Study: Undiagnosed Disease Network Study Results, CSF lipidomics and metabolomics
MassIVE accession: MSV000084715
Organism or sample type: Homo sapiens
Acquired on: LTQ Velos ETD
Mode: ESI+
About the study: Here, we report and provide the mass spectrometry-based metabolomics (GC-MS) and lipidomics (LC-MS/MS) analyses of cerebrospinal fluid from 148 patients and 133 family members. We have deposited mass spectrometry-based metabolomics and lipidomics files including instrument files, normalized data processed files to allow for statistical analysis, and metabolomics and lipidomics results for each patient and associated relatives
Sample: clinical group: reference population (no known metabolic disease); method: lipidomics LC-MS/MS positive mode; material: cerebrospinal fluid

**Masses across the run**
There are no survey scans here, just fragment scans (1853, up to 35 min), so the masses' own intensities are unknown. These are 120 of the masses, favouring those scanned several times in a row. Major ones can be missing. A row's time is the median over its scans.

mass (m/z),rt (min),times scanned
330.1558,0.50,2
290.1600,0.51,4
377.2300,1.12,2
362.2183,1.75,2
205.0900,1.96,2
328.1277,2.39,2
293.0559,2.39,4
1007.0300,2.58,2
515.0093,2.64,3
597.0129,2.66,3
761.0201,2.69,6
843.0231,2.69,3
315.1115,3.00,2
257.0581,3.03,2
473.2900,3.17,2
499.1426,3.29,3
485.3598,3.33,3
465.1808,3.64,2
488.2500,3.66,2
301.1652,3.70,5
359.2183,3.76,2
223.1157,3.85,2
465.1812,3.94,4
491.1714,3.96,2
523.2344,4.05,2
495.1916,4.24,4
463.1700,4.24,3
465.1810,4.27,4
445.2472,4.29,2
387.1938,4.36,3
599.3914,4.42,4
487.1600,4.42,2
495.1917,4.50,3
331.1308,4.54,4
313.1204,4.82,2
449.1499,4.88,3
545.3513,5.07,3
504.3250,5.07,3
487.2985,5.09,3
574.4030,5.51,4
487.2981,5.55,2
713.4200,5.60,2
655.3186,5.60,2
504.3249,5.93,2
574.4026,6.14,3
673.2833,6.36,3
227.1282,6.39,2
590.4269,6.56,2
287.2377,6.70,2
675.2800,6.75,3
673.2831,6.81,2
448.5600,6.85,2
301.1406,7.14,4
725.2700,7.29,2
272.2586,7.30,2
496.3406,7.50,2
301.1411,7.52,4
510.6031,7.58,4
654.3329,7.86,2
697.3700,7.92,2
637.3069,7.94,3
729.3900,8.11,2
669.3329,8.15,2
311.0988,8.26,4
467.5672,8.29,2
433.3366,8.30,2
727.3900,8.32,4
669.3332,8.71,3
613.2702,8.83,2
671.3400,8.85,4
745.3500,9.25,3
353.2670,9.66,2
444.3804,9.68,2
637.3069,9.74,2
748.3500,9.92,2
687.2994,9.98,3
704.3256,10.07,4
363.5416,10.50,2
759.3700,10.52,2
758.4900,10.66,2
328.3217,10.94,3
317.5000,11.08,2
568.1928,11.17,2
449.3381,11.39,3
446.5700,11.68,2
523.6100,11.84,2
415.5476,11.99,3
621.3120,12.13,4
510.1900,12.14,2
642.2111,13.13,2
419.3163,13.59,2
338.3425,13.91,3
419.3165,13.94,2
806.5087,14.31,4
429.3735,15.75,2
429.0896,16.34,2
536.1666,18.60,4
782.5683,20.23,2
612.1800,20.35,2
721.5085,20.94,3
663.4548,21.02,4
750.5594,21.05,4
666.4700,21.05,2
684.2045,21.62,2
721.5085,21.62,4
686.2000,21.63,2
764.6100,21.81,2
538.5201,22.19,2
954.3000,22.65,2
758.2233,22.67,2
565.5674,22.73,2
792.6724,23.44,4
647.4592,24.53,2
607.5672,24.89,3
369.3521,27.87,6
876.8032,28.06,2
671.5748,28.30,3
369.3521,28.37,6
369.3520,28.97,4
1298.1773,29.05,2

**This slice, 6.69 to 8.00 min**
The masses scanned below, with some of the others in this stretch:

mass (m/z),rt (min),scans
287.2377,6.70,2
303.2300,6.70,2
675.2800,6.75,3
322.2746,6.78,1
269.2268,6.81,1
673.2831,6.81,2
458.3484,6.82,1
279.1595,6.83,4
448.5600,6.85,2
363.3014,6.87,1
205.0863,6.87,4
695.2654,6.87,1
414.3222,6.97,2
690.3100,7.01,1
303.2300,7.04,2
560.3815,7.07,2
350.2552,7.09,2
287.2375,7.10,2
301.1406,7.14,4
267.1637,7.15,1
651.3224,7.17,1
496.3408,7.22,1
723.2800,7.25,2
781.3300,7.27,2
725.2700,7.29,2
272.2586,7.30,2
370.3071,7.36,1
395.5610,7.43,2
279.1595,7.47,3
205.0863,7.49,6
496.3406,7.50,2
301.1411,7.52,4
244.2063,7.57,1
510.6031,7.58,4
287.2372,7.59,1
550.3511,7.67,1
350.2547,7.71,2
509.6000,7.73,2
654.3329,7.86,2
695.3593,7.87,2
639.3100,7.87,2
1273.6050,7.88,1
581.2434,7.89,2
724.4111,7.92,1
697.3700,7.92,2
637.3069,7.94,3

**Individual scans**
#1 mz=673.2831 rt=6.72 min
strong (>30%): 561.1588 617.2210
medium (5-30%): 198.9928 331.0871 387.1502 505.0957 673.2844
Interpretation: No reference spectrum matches. Tentative formulas, best first: C35H45O13+ 0.27. Mass differences fit C4H8 to 617.2210.

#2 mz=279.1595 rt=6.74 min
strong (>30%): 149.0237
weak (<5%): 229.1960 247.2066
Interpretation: [M+H]+ of C16H22O4; a weak lead is Dibutyl phthalate, CCCCOC(=O)c1ccccc1C(=O)OCCCC or something close to it. Estimated probability 0.51. Class: Benzene and substituted derivatives.

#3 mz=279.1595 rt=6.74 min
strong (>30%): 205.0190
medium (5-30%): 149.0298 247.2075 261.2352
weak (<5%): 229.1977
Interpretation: Composition C16H23O4+; not identified further. A better scan would help confirm this. Much of the strong signal is not assigned to this ion.

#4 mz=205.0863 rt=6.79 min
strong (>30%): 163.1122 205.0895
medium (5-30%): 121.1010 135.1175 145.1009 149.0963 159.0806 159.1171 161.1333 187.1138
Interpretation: Ion formula probably C12H13O3+. A better scan would help confirm this.

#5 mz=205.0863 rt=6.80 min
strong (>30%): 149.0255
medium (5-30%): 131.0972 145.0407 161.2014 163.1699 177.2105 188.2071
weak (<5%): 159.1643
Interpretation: Ion formula probably C12H13O3+. A better scan would help confirm this. Much of the strong signal is not assigned to this ion.

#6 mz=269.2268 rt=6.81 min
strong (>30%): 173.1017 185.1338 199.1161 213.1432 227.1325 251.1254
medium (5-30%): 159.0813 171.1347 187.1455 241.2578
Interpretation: Ion formula probably C20H29+. A better scan would help confirm this. Much of the strong signal is not assigned to this ion.

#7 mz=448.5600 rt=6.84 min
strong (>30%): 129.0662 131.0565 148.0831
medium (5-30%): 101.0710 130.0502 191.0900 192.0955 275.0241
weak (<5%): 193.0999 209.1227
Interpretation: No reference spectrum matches. Formula: undetermined. By mass alone: 130.0502 C5H8NO3+, 101.0710 C4H9N2O+.

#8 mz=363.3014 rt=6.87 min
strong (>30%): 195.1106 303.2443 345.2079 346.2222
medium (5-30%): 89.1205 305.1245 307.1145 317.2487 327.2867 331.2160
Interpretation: Ion formula probably C22H39N2O2+. A better scan would help confirm this. Much of the strong signal is not assigned to this ion.

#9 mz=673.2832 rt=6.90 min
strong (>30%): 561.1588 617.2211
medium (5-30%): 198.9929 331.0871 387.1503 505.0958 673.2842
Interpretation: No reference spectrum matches. Tentative formulas, best first: C28H50O16P+ 0.20. Mass differences fit C4H8 to 617.2211.

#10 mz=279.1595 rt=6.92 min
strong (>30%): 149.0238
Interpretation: Ion C16H23O4+, likely [M+H]+ of C16H22O4; structure open. Estimated probability 0.89.
Possible structures for C16H22O4 [M+H]+ (probability):
- Diisobutyl phthalate, CC(C)COC(=O)c1ccccc1C(=O)OCC(C)C: 24%
- Octyl hydrogen phthalate, CCCCCCCCOC(=O)c1ccccc1C(=O)O: 6%
- Dibutyl phthalate, CCCCOC(=O)c1ccccc1C(=O)OCCCC: 6%
- other: 64%

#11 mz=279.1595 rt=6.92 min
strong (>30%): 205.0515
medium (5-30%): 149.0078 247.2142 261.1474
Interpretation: Composition C16H23O4+; not identified further. A better scan would help confirm this. Much of the strong signal is not assigned to this ion.

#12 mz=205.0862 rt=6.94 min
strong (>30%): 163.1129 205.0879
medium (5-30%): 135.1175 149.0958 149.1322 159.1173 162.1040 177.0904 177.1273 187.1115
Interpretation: Ion formula probably C12H13O3+. A better scan would help confirm this.

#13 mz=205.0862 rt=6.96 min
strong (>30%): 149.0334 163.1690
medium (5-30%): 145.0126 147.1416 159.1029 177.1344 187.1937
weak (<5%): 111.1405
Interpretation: Ion formula probably C12H13O3+. A better scan would help confirm this. Much of the strong signal is not assigned to this ion.

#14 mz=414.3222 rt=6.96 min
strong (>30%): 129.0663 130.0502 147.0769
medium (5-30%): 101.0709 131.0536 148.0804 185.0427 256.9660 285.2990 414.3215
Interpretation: [M+H]+ of C23H43NO5; a weak lead is Glu-C18:0, CCCCCCCCCCCCCCCCCC(=O)NC(CCC(=O)O)C(=O)O or something close to it.

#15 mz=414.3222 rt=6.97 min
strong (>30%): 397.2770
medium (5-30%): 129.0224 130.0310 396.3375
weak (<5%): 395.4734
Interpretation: Ion formula probably C23H44NO5+. A better scan would help confirm this. Much of the strong signal is not assigned to this ion.

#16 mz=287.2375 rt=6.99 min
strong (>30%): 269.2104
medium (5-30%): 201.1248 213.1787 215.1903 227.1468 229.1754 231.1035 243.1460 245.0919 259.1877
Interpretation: Ion formula probably C20H31O+. This ion alone may not settle the call. Much of the strong signal is not assigned to this ion.

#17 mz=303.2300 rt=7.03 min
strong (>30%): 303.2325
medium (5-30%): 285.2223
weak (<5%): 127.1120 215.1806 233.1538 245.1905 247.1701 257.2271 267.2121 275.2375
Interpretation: Assigned product ions: 285.2223 C20H29O+, 275.2375 C19H31O+, 257.2271 C19H29+, 245.1905 C17H25O+. Ion formula probably C20H31O2+. Estimated probability 0.80.

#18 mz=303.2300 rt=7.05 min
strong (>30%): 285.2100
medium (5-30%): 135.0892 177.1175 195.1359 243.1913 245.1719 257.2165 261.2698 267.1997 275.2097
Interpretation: Ion formula probably C20H31O2+. A better scan would help confirm this. Much of the strong signal is not assigned to this ion.

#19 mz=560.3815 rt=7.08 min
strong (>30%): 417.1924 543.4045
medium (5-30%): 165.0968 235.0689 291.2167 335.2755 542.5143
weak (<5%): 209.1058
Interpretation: Ion formula probably C29H54NO9+. A better scan would help confirm this. Much of the strong signal is not assigned to this ion.

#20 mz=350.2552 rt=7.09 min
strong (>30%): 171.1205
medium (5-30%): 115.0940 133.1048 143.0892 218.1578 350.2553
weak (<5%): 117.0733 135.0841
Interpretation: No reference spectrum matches. Tentative formulas, best first: C18H40NOS2+ 0.14.

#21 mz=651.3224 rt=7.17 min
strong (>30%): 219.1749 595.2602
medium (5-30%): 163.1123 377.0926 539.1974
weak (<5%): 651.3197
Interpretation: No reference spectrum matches. Tentative formulas, best first: C30H51O15+ 0.30. Mass differences fit C4H8 to 595.2602.

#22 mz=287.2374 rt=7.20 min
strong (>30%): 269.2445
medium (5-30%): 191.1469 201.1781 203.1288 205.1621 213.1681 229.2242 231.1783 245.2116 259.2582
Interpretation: Composition C20H31O+; not identified further. A better scan would help confirm this. Much of the strong signal is not assigned to this ion.

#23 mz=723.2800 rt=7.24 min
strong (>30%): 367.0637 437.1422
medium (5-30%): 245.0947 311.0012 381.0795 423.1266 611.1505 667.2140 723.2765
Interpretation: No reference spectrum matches. Tentative formulas, best first: C42H43O11+ 0.18. Mass differences fit C4H8 to 667.2140.

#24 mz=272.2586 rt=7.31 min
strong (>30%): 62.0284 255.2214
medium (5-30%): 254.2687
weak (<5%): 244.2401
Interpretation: Composition C16H34NO2+; not identified further. A better scan would help confirm this.

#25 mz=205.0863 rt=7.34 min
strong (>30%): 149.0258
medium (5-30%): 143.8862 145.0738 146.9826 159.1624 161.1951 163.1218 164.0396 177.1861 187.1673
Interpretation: Composition C12H13O3+; not identified further. A better scan would help confirm this. Much of the strong signal is not assigned to this ion.

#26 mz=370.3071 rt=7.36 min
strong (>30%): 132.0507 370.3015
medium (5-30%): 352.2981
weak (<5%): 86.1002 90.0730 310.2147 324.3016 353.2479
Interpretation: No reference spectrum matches. Formula: undetermined. Mass differences fit H2O to 352.2981, CH2O2 to 324.3016.

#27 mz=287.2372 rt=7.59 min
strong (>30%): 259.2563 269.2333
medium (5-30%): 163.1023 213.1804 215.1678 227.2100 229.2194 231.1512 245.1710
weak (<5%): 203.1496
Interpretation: Composition C20H31O+; not identified further. A better scan would help confirm this. Much of the strong signal is not assigned to this ion.

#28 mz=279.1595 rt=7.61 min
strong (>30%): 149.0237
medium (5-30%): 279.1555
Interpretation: [M+H]+ of C16H22O4; a weak lead is Dibutyl phthalate, CCCCOC(=O)c1ccccc1C(=O)OCCCC or something close to it. Estimated probability 0.52. Class: Benzene and substituted derivatives.

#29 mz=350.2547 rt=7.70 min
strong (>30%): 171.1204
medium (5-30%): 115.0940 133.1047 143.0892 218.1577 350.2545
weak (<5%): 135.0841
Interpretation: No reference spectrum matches. Tentative formulas, best first: C21H36NOS+ 0.14.

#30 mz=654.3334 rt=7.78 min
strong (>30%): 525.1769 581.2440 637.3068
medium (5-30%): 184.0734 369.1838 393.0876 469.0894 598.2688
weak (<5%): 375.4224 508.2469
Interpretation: Assigned product ions: 637.3068 C33H51O8P2+, 581.2440 C29H43O8P2+, 525.1769 C25H35O8P2+, 393.0876 C15H23O8P2+. Ion formula probably C33H54NO8P2+. Estimated probability 0.58.
Possible structures for C33H50O8P2 [M+NH4]+ (probability):
- CC(C)(C)c1ccc(OP2(=O)OCC3(CO2)COP(=O)(Oc2ccc(C(C)(C)C)cc2C(C)(C)C)OC3)c(C(C)(C)C)c1: 33%
- other: 67%

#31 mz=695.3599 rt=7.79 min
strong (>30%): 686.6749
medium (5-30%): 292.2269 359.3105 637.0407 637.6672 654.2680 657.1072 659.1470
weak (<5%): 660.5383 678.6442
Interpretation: Ion formula probably C35H57N2O8P2+. This ion alone may not settle the call. Much of the strong signal is not assigned to this ion.

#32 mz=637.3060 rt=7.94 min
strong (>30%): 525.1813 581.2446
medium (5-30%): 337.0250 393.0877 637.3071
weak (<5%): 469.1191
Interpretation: Ion formula probably C33H51O8P2+. This ion alone may not settle the call. Estimated probability 0.66.

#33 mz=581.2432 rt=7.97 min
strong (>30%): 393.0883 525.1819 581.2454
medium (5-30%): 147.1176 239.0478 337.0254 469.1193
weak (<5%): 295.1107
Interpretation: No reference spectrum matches. Tentative formulas, best first: C25H41O15+ 0.50. Mass differences fit C4H8 to 525.1819. By mass alone: 147.1176 C11H15+.

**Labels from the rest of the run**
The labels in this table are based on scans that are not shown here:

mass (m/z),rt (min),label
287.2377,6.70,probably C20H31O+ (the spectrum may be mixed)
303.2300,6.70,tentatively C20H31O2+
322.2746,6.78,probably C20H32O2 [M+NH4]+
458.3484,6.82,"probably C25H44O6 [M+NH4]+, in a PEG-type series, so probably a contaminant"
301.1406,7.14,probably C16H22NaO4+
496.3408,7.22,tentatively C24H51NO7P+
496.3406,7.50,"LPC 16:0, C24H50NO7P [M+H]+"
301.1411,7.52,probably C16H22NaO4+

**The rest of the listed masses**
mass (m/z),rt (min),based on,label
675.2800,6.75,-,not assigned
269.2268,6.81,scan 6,tentatively C20H29+ (the spectrum may be mixed)
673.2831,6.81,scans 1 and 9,not assigned
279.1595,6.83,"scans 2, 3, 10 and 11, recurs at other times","tentatively Dibutyl phthalate or an isomer, C16H22O4 [M+H]+, usually a lab contaminant (perhaps background, or a peak's tail)"
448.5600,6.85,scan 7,not assigned
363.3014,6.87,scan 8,tentatively C22H39N2O2+ (the spectrum may be mixed)
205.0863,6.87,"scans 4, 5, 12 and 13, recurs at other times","tentatively C12H13O3+ (perhaps background, or a peak's tail)"
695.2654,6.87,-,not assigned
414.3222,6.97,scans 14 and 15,"tentatively Glu-C18:0 or an isomer, C23H43NO5 [M+H]+, though it lies in a PEG-type series"
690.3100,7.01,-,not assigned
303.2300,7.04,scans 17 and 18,tentatively C20H31O2+
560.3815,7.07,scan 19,tentatively C29H54NO9+ (the spectrum may be mixed)
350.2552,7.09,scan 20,not assigned
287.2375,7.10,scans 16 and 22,tentatively C20H31O+ (the spectrum may be mixed)
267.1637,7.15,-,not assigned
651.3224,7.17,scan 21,not assigned
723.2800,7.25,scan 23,not assigned
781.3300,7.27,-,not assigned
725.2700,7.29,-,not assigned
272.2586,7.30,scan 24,probably C16H34NO2+
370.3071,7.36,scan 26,not assigned
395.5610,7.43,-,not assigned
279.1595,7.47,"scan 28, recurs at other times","tentatively Dibutyl phthalate or an isomer, C16H22O4 [M+H]+, usually a lab contaminant (perhaps background, or a peak's tail)"
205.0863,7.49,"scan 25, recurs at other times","probably C12H13O3+ (the spectrum may be mixed) (perhaps background, or a peak's tail)"
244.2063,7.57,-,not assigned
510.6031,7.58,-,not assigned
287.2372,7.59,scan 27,probably C20H31O+ (the spectrum may be mixed)
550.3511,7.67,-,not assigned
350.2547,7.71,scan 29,not assigned
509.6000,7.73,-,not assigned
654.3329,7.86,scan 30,tentatively C33H54NO8P2+
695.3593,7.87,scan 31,tentatively C35H57N2O8P2+ (the spectrum may be mixed)
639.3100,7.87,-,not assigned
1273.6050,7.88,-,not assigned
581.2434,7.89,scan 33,not assigned
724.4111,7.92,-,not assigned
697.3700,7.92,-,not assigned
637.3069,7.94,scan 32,tentatively C33H51O8P2+